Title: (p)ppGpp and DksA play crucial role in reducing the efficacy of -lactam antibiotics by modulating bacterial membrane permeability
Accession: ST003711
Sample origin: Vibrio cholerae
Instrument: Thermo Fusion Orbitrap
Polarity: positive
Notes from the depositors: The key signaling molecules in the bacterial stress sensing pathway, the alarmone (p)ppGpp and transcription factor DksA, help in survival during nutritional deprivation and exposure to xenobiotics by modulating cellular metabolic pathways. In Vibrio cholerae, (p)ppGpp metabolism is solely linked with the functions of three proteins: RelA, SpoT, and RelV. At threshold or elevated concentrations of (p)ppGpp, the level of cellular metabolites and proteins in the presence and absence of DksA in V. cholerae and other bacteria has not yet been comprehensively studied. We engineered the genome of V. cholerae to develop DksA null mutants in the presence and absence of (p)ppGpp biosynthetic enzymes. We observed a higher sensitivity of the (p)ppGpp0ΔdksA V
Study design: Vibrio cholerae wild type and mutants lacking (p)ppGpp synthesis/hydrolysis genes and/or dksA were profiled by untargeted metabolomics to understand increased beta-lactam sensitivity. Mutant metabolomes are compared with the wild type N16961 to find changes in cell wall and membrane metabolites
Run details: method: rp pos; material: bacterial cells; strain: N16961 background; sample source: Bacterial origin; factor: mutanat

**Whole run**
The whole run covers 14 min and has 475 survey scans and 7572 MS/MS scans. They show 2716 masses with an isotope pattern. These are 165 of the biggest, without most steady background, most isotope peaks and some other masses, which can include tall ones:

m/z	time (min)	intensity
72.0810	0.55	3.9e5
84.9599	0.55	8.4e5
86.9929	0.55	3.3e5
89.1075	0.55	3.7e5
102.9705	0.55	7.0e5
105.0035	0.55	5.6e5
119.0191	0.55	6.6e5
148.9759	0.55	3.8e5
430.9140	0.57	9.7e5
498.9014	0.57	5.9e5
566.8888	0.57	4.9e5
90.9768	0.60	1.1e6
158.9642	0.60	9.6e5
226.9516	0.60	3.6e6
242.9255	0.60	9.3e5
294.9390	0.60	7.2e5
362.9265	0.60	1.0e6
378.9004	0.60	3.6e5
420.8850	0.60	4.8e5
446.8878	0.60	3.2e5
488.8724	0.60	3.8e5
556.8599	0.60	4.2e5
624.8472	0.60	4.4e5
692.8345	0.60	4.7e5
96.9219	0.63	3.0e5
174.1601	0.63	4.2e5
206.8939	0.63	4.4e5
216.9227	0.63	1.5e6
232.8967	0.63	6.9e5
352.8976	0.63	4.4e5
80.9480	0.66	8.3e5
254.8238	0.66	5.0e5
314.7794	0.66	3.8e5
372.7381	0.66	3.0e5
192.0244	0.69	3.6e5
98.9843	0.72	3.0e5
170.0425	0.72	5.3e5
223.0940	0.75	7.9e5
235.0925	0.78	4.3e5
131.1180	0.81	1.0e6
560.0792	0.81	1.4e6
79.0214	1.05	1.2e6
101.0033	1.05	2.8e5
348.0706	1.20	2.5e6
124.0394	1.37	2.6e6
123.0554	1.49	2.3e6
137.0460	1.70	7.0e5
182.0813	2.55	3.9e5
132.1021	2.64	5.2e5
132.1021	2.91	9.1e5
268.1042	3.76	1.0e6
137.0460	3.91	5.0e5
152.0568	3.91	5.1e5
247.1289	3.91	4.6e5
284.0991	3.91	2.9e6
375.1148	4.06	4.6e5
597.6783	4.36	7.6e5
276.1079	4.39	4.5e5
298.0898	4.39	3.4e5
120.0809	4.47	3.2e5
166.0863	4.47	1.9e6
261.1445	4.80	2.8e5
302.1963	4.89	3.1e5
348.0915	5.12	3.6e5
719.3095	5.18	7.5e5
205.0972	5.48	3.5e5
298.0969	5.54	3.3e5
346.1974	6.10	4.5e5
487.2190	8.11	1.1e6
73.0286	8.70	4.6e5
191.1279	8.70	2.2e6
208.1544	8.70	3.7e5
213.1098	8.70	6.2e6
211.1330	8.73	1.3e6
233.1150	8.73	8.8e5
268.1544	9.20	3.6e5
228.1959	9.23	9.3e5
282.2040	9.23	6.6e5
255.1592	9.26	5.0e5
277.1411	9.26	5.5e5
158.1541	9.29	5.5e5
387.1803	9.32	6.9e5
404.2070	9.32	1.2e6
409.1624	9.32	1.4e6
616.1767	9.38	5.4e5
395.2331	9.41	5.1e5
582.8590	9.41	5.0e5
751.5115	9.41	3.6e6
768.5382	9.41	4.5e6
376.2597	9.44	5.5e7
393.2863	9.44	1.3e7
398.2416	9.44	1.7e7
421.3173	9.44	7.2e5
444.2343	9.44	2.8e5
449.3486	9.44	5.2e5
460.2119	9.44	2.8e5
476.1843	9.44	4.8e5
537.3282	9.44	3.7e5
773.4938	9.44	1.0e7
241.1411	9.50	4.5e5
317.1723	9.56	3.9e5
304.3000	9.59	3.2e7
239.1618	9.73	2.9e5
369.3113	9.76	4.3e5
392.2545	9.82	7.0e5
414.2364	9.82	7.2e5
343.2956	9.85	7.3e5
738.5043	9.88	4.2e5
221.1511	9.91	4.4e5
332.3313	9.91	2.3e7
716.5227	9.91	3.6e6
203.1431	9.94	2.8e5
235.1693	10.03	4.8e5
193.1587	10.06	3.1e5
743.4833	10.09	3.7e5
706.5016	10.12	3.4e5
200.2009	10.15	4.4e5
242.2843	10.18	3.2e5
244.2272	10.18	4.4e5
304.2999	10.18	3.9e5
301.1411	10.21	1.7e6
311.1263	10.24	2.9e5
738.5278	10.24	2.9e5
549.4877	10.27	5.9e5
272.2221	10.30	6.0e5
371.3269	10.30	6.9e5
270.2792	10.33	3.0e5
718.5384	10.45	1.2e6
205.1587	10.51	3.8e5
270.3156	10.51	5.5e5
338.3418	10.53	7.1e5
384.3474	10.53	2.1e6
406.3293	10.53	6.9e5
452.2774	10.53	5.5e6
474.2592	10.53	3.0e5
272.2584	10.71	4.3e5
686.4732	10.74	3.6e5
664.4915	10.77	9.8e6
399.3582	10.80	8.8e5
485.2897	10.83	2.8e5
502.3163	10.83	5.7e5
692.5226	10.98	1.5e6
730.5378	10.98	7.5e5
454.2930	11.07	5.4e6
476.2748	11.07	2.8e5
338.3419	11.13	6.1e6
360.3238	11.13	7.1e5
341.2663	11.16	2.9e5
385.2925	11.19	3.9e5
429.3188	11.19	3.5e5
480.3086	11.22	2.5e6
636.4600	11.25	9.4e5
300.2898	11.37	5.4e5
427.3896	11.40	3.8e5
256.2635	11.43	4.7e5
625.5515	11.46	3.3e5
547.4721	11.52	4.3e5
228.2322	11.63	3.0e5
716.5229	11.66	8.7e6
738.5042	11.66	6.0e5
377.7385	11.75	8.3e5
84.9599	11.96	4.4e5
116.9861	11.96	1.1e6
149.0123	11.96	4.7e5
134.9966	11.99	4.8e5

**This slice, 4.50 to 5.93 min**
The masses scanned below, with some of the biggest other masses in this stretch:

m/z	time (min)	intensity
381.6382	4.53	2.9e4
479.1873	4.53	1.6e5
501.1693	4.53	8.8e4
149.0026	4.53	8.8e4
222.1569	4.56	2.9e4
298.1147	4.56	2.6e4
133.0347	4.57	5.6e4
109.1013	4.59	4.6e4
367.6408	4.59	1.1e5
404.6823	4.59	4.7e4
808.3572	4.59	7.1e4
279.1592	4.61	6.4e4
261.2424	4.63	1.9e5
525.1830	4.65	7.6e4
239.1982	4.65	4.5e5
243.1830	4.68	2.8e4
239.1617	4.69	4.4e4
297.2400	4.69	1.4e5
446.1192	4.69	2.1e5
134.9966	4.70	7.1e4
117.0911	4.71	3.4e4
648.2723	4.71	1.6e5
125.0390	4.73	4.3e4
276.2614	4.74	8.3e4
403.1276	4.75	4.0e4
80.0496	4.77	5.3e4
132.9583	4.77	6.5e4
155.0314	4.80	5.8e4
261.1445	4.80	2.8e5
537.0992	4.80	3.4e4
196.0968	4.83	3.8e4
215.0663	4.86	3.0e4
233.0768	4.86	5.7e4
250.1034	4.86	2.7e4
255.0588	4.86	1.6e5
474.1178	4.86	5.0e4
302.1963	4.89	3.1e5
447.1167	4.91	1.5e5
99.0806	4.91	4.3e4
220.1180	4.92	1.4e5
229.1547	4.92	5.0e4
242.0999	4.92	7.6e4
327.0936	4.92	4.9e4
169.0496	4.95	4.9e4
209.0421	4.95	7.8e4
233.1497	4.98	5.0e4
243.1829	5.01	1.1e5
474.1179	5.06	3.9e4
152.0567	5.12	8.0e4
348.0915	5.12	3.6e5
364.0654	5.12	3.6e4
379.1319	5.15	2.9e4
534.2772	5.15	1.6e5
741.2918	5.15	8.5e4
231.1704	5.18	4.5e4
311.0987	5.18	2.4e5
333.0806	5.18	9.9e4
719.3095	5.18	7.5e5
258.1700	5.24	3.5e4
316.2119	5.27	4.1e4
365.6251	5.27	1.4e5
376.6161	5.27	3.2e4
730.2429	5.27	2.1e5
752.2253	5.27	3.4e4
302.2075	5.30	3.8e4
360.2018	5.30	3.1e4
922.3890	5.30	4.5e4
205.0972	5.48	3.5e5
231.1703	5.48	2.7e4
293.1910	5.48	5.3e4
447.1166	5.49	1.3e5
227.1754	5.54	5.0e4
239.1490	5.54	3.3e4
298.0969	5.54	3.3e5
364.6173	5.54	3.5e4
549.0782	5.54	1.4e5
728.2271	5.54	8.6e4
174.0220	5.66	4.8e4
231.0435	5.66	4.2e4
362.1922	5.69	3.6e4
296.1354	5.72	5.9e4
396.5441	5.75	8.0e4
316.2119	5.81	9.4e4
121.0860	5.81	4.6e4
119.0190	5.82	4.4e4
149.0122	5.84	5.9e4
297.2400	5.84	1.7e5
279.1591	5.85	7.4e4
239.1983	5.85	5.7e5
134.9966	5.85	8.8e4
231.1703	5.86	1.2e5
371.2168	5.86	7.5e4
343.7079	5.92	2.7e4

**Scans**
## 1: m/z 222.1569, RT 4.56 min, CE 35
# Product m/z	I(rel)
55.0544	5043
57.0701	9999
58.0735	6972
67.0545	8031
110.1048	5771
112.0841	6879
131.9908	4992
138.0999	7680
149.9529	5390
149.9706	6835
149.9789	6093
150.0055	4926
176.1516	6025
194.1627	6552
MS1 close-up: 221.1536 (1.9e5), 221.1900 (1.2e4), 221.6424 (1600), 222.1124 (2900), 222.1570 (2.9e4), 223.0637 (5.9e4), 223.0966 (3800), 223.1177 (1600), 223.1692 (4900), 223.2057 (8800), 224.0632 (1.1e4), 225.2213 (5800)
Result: Best ion formula, uncertain: C14H21O2+. The selected precursor is its M+1 isotope peak.

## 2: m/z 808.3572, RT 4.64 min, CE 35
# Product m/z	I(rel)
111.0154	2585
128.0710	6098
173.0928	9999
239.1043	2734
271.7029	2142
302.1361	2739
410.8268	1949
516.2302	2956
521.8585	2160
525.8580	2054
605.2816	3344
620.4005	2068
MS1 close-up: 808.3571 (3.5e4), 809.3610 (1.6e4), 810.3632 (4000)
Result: C32H54N7O17+; most likely C32H53N7O17 as [M+H]+. No structure assigned. A better scan would help confirm this. Confidence 0.76.
Peaks: 128.0710: C6H10NO2+ | 173.0928: C7H13N2O3+ | 302.1361: C12H20N3O6+ | 516.2302: C20H38NO14+ | 605.2816: C24H41N6O12+
Ranked candidates for C32H53N7O17 [M+H]+: CC(=O)NC1C(O)OC(CO)C(O)C1OC(C)C(=O)NC(C)C(=O)NC(CCC(=O)NC(CCCC(N)C(=O)O)C(=O)NC(C)C(=O)NC(C)C(=O)O)C(=O)O: 28% | other: 72%

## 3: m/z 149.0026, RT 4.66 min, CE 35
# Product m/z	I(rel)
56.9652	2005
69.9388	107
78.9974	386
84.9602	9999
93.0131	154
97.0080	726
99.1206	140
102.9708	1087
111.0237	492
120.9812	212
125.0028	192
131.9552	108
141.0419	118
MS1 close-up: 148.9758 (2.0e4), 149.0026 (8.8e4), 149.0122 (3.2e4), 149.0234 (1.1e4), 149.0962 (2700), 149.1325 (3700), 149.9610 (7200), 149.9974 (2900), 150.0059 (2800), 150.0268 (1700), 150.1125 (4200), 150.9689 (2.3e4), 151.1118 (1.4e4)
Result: Probably not a sample metabolite as such: calcium adduct ion, CaC5H5N2O+. Confidence 0.70.

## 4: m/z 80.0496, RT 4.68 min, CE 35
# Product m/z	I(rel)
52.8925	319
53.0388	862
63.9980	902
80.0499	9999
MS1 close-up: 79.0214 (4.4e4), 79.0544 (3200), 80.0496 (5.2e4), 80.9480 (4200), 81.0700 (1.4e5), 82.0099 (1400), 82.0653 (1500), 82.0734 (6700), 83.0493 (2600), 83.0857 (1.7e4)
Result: Best ion formula, uncertain: C5H6N+.

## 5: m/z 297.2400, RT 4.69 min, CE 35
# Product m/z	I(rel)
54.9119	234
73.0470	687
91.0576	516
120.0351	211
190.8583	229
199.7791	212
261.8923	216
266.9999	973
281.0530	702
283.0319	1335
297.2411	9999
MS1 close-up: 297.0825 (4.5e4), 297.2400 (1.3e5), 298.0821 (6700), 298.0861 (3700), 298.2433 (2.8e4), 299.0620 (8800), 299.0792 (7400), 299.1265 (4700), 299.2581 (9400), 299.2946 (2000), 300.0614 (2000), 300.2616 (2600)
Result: The ion is C16H34NaO3+. Another ion of the same compound would help confirm this.

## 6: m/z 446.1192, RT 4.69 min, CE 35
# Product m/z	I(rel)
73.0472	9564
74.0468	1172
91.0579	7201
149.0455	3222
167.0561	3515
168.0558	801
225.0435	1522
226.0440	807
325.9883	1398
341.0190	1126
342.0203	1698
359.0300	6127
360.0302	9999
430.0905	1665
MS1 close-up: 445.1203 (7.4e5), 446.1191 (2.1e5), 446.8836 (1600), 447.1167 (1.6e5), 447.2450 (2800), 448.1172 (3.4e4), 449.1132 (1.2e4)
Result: Likely siloxane background ion. Confidence 0.95.

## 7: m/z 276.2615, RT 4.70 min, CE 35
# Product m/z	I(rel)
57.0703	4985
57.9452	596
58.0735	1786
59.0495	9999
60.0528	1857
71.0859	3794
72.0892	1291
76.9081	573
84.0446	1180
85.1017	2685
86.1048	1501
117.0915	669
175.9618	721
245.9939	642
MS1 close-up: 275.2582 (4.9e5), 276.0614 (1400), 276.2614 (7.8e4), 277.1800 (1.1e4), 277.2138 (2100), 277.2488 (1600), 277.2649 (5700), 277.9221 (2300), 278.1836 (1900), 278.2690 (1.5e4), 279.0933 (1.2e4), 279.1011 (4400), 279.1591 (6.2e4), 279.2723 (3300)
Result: C16H35O3+; most likely C16H34O3 as [M+H]+. No structure assigned. The selected precursor is its M+1 isotope peak. Confidence 0.92.

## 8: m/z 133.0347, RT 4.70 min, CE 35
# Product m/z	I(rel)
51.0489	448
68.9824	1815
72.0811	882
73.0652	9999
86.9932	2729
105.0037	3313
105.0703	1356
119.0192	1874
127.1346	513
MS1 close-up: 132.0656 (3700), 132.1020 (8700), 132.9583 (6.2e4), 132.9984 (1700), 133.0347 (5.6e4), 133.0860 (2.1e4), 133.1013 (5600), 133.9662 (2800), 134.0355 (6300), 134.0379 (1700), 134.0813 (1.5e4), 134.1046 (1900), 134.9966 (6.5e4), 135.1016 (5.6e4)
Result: Probably not a sample metabolite as such: magnesium adduct ion, MgC3H9O4+. Confidence 0.97. The spectrum may be mixed.

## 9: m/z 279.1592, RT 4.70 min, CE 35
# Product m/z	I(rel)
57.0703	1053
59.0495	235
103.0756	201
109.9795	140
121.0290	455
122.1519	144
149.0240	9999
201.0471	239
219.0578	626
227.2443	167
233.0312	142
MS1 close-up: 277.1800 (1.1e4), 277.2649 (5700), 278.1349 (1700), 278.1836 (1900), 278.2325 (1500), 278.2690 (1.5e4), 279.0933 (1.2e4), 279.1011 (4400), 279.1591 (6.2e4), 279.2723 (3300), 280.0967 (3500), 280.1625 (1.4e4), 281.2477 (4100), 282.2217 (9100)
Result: Likely Dibutyl phthalate, CCCCOC(=O)c1ccccc1C(=O)OCCCC or a close isomer (C16H22O4, [M+H]+). Confidence 0.82. Class: Benzene and substituted derivatives.
Peaks: 57.0703: C4H9+ | 121.0290: C7H5O2+ | 149.0240: C8H5O3+

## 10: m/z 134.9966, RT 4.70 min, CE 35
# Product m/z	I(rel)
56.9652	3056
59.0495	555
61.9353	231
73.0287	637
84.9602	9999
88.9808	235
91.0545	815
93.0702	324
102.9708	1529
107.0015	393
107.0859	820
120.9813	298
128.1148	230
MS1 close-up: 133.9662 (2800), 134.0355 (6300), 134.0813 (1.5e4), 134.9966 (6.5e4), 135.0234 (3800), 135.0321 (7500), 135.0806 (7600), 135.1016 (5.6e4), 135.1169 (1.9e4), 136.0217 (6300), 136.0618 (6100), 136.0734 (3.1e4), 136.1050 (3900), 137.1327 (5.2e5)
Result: Probably not a sample metabolite as such: calcium adduct ion, CaC2H7O4+. Confidence 0.78. The spectrum may be mixed.

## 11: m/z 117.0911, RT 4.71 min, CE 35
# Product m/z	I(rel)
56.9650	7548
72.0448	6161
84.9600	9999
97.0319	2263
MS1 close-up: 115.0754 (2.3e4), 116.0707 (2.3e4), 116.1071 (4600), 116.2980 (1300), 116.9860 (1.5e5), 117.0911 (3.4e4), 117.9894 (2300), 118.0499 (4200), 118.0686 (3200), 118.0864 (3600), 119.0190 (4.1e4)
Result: C6H13O2+; most likely C6H12O2 as [M+H]+. No structure assigned. Some main peaks are unassigned, so the spectrum may be mixed. The spectrum may be mixed.

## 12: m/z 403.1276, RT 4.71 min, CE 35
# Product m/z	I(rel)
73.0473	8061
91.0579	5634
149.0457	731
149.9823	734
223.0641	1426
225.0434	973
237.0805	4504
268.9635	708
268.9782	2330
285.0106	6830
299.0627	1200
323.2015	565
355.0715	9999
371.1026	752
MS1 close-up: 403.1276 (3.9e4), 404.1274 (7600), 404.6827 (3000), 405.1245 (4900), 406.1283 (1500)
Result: Likely siloxane background ion. Confidence 0.95.

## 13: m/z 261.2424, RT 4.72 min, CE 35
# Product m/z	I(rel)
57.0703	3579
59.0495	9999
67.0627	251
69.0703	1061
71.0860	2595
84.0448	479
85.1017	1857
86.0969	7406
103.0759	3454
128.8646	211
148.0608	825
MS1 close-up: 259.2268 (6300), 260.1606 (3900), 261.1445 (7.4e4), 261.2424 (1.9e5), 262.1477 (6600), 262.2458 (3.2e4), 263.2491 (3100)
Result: Low-mass fragments fit 103.0759 C5H11O2+, 85.1017 C6H13+, 71.0860 C5H11+, 59.0495 C3H7O+, 57.0703 C4H9+.

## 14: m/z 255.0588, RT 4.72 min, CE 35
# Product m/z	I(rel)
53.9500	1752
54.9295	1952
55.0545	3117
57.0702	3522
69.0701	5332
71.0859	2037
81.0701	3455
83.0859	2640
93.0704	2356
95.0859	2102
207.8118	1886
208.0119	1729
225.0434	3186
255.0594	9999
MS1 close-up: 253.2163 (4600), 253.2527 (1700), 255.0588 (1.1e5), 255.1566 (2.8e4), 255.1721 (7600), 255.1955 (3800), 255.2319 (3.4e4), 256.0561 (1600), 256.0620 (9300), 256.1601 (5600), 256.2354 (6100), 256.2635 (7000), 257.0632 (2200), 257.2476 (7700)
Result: [M+Na]+ of C8H12N2O6; best candidate, uncertain: CC(NC(=O)C(=O)NC(C)C(=O)O)C(=O)O. Another ion of the same compound would help confirm this. Confidence 0.59.
Peaks: 55.0545: C4H7+ | 57.0702: C4H9+ | 69.0701: C5H9+ | 71.0859: C5H11+ | 81.0701: C6H9+ | 83.0859: C6H11+ | 93.0704: C7H9+ | 95.0859: C7H11+ | 255.0594: precursor

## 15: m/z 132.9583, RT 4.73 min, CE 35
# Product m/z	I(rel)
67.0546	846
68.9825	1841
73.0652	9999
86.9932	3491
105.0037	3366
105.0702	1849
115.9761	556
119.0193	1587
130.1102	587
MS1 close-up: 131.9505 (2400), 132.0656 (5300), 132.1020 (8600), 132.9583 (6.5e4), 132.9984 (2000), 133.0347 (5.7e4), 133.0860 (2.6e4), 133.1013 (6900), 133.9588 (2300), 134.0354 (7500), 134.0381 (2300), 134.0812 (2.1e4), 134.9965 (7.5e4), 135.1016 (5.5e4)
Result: Not annotated. The spectrum may be mixed.

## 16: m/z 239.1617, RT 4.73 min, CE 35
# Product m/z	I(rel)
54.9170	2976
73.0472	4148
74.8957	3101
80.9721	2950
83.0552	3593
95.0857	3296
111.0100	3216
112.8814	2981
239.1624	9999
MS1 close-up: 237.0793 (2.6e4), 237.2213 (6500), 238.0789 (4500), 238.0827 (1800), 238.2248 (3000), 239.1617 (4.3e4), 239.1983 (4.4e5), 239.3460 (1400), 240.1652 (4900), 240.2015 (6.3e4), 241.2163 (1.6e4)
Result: Likely siloxane background ion. A better scan would help confirm this. Confidence 0.93. The spectrum may be mixed.

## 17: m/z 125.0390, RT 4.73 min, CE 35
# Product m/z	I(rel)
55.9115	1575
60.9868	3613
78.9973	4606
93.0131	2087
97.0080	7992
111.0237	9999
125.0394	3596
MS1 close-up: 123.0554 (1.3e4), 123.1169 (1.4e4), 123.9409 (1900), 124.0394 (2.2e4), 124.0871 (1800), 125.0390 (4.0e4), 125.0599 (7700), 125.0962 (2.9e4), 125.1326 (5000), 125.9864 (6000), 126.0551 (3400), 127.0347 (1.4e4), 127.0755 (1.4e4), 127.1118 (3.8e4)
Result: Probably not a sample metabolite as such: aluminium adduct ion, AlC2H10O4+. Confidence 0.86. The spectrum may be mixed.

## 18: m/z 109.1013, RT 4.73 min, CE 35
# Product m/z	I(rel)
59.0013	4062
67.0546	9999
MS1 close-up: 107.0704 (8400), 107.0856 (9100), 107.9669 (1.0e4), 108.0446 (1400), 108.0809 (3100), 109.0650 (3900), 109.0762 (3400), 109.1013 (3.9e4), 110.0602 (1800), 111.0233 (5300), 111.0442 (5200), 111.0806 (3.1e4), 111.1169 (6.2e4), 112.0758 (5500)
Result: The ion is C8H13+. A better scan would help confirm this. Confidence 0.98.
Peaks: 67.0546: C5H7+ (C3H6 lost)

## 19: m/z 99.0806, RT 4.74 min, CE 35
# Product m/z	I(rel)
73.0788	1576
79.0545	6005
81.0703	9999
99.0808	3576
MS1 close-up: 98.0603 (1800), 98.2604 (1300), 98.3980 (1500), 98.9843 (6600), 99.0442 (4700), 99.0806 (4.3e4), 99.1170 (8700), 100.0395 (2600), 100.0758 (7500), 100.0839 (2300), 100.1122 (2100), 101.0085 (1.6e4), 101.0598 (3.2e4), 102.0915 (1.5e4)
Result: C6H11O+; most likely C6H10O as [M+H]+. No structure assigned. Confidence 0.71.
Peaks: 81.0703: C6H9+ (H2O lost) | 99.0808: precursor
Ranked candidates for C6H10O [M+H]+: Cyclohexanone, O=C1CCCCC1: 33% | spiro[2.3]hexan-6-ol, OC1CCC12CC2: 5% | 5-methyl-4-oxaspiro[2.3]hexane, CC1CC2(CC2)O1: 3% | other: 59%

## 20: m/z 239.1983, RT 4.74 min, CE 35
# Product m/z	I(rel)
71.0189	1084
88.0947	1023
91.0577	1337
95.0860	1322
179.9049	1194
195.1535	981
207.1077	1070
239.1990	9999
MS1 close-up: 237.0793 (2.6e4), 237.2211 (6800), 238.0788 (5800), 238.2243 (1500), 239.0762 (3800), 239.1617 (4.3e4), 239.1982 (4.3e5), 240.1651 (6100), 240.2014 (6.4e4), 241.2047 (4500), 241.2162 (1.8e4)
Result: Likely siloxane background ion. A better scan would help confirm this. Confidence 0.93.

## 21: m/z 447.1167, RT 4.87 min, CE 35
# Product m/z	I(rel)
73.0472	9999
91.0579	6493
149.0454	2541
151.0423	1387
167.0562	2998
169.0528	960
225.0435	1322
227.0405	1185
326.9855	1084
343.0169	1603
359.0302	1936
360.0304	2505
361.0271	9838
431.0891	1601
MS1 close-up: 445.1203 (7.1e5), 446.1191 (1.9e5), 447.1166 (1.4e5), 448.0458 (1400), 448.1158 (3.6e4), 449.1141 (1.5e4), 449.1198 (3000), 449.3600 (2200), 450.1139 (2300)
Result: Low-mass fragments fit 149.0454 C5H9O5+.

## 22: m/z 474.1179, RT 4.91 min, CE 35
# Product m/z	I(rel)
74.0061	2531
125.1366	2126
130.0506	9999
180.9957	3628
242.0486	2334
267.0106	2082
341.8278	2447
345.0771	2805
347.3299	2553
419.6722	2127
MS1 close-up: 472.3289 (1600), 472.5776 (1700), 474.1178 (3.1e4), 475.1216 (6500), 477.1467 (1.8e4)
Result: Tentative formulas, best first: C18H24N3O10S+ 0.34. Mass differences fit C5H7NO3 to 345.0771. Low-mass fragments fit 130.0506 C5H8NO3+.

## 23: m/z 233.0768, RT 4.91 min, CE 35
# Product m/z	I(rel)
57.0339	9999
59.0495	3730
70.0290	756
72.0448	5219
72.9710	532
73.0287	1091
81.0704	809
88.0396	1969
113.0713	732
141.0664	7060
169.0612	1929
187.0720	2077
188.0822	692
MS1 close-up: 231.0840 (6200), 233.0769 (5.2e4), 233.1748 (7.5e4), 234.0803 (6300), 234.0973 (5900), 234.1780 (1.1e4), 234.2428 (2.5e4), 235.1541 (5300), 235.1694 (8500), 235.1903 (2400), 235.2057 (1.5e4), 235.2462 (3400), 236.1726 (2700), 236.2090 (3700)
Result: Appears at about the same time as scan 14, and the two masses fit one molecule, C8H12N2O6, as [M+Na]+ there and [M+H]+ here. [M+H]+ of C8H12N2O6; best candidate, uncertain: CC(NC(=O)C(=O)NC(C)C(=O)O)C(=O)O. Confidence 0.64. The spectrum may be mixed.
Peaks: 57.0339: C3H5O+ | 59.0495: C3H7O+ | 70.0290: C3H4NO+ | 72.0448: C3H6NO+ | 73.0287: C3H5O2+ | 81.0704: C6H9+ | 88.0396: C3H6NO2+ | 113.0713: C5H9N2O+ | 141.0664: C6H9N2O2+ (C2H4O4 lost) | 169.0612: C7H9N2O3+ (CH2O2 + H2O lost) | 187.0720: C7H11N2O4+ (CH2O2 lost)
Ranked candidates for C8H12N2O6 [M+H]+: CC(NC(=O)C(=O)NC(C)C(=O)O)C(=O)O: 64% | other: 36%

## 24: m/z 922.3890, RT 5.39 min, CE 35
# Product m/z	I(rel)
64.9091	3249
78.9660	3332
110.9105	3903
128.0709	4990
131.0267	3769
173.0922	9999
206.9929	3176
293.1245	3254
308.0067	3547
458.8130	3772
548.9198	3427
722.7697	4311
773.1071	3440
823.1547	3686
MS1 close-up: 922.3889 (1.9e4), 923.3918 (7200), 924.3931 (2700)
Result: Likely (NAG)(anNAM)-AemA, CC(=O)NC1C(OC2C3COC(O3)C(NC(C)=O)C2OC(C)C(=O)NC(C)C(=O)NC(CCC(=O)NC(CCCC(N)C(=O)O)C(=O)NC(C)C(=O)O)C(=O)O)OC(CO)C(O)C1O or a close isomer (C37H59N7O20, [M+H]+). Some main peaks are unassigned, so the spectrum may be mixed.

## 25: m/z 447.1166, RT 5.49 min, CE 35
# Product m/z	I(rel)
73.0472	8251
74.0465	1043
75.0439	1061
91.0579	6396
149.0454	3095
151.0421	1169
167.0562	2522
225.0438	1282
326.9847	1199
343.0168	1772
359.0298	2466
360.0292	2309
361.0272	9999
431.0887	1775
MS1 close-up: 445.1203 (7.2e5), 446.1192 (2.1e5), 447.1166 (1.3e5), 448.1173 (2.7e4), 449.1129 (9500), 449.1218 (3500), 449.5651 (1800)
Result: Low-mass fragments fit 149.0454 C5H9O5+, 75.0439 C3H7O2+.

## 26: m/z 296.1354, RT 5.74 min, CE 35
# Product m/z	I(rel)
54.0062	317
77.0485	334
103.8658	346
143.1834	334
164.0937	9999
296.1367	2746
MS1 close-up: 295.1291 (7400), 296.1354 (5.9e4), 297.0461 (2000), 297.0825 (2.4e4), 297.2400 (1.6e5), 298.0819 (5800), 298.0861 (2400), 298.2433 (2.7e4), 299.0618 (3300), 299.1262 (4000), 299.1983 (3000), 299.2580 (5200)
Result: Tentatively N6,N6-Dimethyladenosine, CN(C)c1ncnc2c1ncn2C1OC(CO)C(O)C1O or a related isomer (C12H17N5O4, [M+H]+). Confidence 0.52. Class: Purine nucleosides.
Peaks: 164.0937: C7H10N5+ | 296.1367: precursor
Ranked candidates for C12H17N5O4 [M+H]+: N6,N6-Dimethyladenosine, CN(C)c1ncnc2c1ncn2C1OC(CO)C(O)C1O: 41% | n6-ethyladenosine, CCNc1ncnc2c1ncn2C1OC(CO)C(O)C1O: 7% | CNc1nc(C)nc2c1ncn2C1OC(CO)C(O)C1O: 4% | other: 48%

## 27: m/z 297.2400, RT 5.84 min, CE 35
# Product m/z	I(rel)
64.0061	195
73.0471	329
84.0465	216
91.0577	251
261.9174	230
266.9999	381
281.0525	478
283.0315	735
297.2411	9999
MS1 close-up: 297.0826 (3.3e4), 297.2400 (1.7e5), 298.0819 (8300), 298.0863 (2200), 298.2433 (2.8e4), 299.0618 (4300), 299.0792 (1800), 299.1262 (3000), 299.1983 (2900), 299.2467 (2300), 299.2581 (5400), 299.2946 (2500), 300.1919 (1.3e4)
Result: The ion is C16H34NaO3+. Another ion of the same compound would help confirm this.

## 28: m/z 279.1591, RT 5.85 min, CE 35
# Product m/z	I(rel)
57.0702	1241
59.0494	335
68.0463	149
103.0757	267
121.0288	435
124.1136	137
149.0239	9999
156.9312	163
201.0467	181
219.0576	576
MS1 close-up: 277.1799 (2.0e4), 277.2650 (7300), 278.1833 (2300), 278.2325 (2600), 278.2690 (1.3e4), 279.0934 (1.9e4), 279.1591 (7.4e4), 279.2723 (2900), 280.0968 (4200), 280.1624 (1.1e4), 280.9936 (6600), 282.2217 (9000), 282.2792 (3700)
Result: Likely Dibutyl phthalate, CCCCOC(=O)c1ccccc1C(=O)OCCCC or a close isomer (C16H22O4, [M+H]+). Confidence 0.82. Class: Benzene and substituted derivatives.
Peaks: 57.0702: C4H9+ | 121.0288: C7H5O2+ | 149.0239: C8H5O3+

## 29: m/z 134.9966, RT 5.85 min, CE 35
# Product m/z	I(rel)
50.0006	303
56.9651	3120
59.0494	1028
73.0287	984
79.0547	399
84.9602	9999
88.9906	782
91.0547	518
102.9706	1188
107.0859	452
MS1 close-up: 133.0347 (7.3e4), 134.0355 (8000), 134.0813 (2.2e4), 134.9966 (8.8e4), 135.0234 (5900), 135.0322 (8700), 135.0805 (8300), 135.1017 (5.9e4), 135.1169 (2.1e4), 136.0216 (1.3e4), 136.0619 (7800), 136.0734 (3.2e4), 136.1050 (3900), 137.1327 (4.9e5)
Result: Probably not a sample metabolite as such: calcium adduct ion, CaC2H7O4+. Confidence 0.78. The spectrum may be mixed.

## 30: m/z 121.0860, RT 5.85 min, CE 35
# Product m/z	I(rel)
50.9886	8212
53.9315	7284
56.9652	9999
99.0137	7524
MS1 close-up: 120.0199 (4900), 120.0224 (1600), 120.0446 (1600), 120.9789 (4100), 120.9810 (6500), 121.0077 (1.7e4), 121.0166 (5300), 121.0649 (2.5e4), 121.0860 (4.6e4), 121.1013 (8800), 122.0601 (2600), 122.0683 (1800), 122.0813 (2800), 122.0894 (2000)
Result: C5H13O3+; most likely C5H12O3 as [M+H]+. No structure assigned. Some main peaks are unassigned, so the spectrum may be mixed. The spectrum may be mixed.

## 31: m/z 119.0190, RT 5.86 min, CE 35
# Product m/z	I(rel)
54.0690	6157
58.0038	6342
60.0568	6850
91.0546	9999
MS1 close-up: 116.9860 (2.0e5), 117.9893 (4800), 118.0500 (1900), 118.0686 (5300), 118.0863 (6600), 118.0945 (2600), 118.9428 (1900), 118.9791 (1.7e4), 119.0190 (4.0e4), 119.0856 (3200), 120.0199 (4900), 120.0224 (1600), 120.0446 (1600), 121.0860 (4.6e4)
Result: Probably not a sample metabolite as such: magnesium adduct ion, MgC2H7O4+. A better scan would help confirm this. Confidence 0.73.

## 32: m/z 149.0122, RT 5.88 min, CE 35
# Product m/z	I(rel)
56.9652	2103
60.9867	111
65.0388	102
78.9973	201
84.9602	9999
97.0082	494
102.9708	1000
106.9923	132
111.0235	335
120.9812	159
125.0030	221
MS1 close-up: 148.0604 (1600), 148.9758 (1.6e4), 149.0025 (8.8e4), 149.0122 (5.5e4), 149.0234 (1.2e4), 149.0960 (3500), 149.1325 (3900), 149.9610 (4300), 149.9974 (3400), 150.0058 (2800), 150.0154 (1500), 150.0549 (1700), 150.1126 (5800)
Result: Probably not a sample metabolite as such: calcium adduct ion, CaC3H9O4+. Confidence 0.72. The spectrum may be mixed.

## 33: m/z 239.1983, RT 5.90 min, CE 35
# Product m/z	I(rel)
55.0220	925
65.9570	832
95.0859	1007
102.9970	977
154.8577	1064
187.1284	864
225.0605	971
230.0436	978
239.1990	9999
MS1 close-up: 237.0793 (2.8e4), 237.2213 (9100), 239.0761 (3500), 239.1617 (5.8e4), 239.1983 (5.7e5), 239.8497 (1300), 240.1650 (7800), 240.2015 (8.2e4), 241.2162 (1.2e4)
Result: Best ion formula, uncertain: C13H28NaO2+. Another ion of the same compound would help confirm this.

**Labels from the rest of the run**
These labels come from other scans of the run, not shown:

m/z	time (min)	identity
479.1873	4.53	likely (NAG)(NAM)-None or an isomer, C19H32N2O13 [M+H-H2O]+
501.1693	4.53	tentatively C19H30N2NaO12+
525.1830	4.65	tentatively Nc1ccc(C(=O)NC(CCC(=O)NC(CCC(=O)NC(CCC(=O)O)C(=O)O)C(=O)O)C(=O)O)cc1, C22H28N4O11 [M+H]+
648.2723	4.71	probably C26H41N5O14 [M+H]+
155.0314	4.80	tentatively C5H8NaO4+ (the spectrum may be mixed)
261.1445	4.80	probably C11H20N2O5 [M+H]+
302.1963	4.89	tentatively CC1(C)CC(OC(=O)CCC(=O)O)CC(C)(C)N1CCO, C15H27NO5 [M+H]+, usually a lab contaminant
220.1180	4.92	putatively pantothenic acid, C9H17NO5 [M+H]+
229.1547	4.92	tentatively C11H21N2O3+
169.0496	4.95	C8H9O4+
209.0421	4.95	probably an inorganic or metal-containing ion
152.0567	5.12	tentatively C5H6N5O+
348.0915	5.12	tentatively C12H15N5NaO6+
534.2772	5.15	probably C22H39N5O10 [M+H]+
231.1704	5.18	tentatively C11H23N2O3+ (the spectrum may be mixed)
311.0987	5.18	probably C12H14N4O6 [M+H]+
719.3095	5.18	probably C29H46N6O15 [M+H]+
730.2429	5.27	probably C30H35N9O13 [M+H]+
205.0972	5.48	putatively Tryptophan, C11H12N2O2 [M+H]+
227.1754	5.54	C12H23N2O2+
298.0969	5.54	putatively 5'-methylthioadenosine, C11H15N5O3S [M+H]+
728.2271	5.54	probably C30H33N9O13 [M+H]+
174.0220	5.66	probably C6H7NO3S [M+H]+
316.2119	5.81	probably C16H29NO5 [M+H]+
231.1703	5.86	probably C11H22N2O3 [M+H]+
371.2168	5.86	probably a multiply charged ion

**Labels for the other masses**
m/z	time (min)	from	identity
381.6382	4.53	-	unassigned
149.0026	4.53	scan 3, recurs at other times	probably a calcium adduct ion (perhaps background, or a peak's tail)
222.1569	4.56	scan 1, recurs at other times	perhaps an isotope peak of C14H21O2+ (perhaps background, or a peak's tail)
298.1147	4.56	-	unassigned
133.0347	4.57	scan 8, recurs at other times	probably a magnesium adduct ion (perhaps background, or a peak's tail)
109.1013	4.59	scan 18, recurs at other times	probably C8H13+ (perhaps background, or a peak's tail)
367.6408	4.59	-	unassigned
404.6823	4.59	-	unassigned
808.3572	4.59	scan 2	probably C32H53N7O17 [M+H]+
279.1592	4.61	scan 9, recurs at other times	likely Dibutyl phthalate or an isomer, C16H22O4 [M+H]+, usually a lab contaminant (perhaps background, or a peak's tail)
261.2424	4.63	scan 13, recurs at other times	unassigned (perhaps background, or a peak's tail)
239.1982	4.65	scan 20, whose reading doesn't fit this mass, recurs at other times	unassigned (perhaps background, or a peak's tail)
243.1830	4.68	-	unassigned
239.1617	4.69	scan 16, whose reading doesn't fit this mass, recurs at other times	unassigned (perhaps background, or a peak's tail)
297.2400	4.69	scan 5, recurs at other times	probably C16H34NaO3+ (perhaps background, or a peak's tail)
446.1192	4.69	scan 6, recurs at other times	probably a siloxane background ion (perhaps background, or a peak's tail)
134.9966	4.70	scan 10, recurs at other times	probably a calcium adduct ion (perhaps background, or a peak's tail)
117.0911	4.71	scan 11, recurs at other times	probably C6H12O2 [M+H]+ (the spectrum may be mixed) (perhaps background, or a peak's tail)
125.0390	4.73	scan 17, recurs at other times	probably an aluminium adduct ion (perhaps background, or a peak's tail)
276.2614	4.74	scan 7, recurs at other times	perhaps an isotope peak of C16H35O3+ (perhaps background, or a peak's tail)
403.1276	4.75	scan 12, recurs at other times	probably a siloxane background ion (perhaps background, or a peak's tail)
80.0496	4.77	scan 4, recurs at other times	tentatively C5H6N+ (perhaps background, or a peak's tail)
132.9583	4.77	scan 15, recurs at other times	unassigned (perhaps background, or a peak's tail)
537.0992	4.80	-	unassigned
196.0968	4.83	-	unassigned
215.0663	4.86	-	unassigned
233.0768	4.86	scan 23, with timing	probably [M+H]+ of the molecule that gives 255.0588 (tentatively CC(NC(=O)C(=O)NC(C)C(=O)O)C(=O)O)
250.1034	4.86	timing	probably [M+NH4]+ of the molecule that gives 255.0588 (tentatively CC(NC(=O)C(=O)NC(C)C(=O)O)C(=O)O)
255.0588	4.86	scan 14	tentatively CC(NC(=O)C(=O)NC(C)C(=O)O)C(=O)O, C8H12N2O6 [M+Na]+
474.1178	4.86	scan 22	unassigned
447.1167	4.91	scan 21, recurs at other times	unassigned (perhaps background, or a peak's tail)
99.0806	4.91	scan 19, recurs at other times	probably C6H10O [M+H]+ (perhaps background, or a peak's tail)
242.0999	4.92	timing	probably [M+Na]+ of the molecule that gives 220.1180 (putatively pantothenic acid)
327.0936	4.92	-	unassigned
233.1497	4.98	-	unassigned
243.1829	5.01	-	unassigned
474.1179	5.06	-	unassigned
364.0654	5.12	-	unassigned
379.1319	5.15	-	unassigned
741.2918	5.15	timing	probably [M+Na]+ of the molecule that gives 719.3095 (C29H46N6O15)
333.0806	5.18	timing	probably [M+Na]+ of the molecule that gives 311.0987 (C12H14N4O6)
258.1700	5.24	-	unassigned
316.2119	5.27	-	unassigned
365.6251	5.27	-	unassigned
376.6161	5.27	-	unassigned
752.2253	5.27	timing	probably [M+Na]+ of the molecule that gives 730.2429 (C30H35N9O13)
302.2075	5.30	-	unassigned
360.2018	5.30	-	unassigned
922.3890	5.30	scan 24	likely (NAG)(anNAM)-AemA or an isomer, C37H59N7O20 [M+H]+ (the spectrum may be mixed)
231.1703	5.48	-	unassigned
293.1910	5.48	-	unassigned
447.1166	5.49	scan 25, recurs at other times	unassigned (perhaps background, or a peak's tail)
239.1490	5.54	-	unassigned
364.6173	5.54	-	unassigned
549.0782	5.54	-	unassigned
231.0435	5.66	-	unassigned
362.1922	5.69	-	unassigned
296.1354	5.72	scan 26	tentatively N6,N6-Dimethyladenosine or an isomer, C12H17N5O4 [M+H]+
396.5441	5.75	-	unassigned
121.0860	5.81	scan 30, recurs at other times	probably C5H12O3 [M+H]+ (the spectrum may be mixed) (perhaps background, or a peak's tail)
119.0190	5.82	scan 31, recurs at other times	probably a magnesium adduct ion (perhaps background, or a peak's tail)
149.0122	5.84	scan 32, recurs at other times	probably a calcium adduct ion (perhaps background, or a peak's tail)
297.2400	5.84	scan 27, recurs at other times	probably C16H34NaO3+ (perhaps background, or a peak's tail)
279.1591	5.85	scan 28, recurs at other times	likely Dibutyl phthalate or an isomer, C16H22O4 [M+H]+, usually a lab contaminant (perhaps background, or a peak's tail)
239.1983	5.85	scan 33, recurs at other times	tentatively C13H28NaO2+ (perhaps background, or a peak's tail)
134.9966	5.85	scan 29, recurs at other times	probably a calcium adduct ion (perhaps background, or a peak's tail)
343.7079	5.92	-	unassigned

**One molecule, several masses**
- At 4.86 min, 3 masses probably come from one molecule, tentatively CC(NC(=O)C(=O)NC(C)C(=O)O)C(=O)O (C8H12N2O6): 255.0588 [M+Na]+, 233.0768 [M+H]+ and 250.1034 [M+NH4]+.
- At 4.92 min, 2 masses probably come from one molecule, putatively pantothenic acid (C9H17NO5): 220.1180 [M+H]+ and 242.0999 [M+Na]+.
- At 5.18 min, 2 masses probably come from one molecule, C29H46N6O15: 719.3095 [M+H]+ and 741.2918 [M+Na]+.
- At 5.18 min, 2 masses probably come from one molecule, C12H14N4O6: 311.0987 [M+H]+ and 333.0806 [M+Na]+.
- At 5.27 min, 2 masses probably come from one molecule, C30H35N9O13: 730.2429 [M+H]+ and 752.2253 [M+Na]+.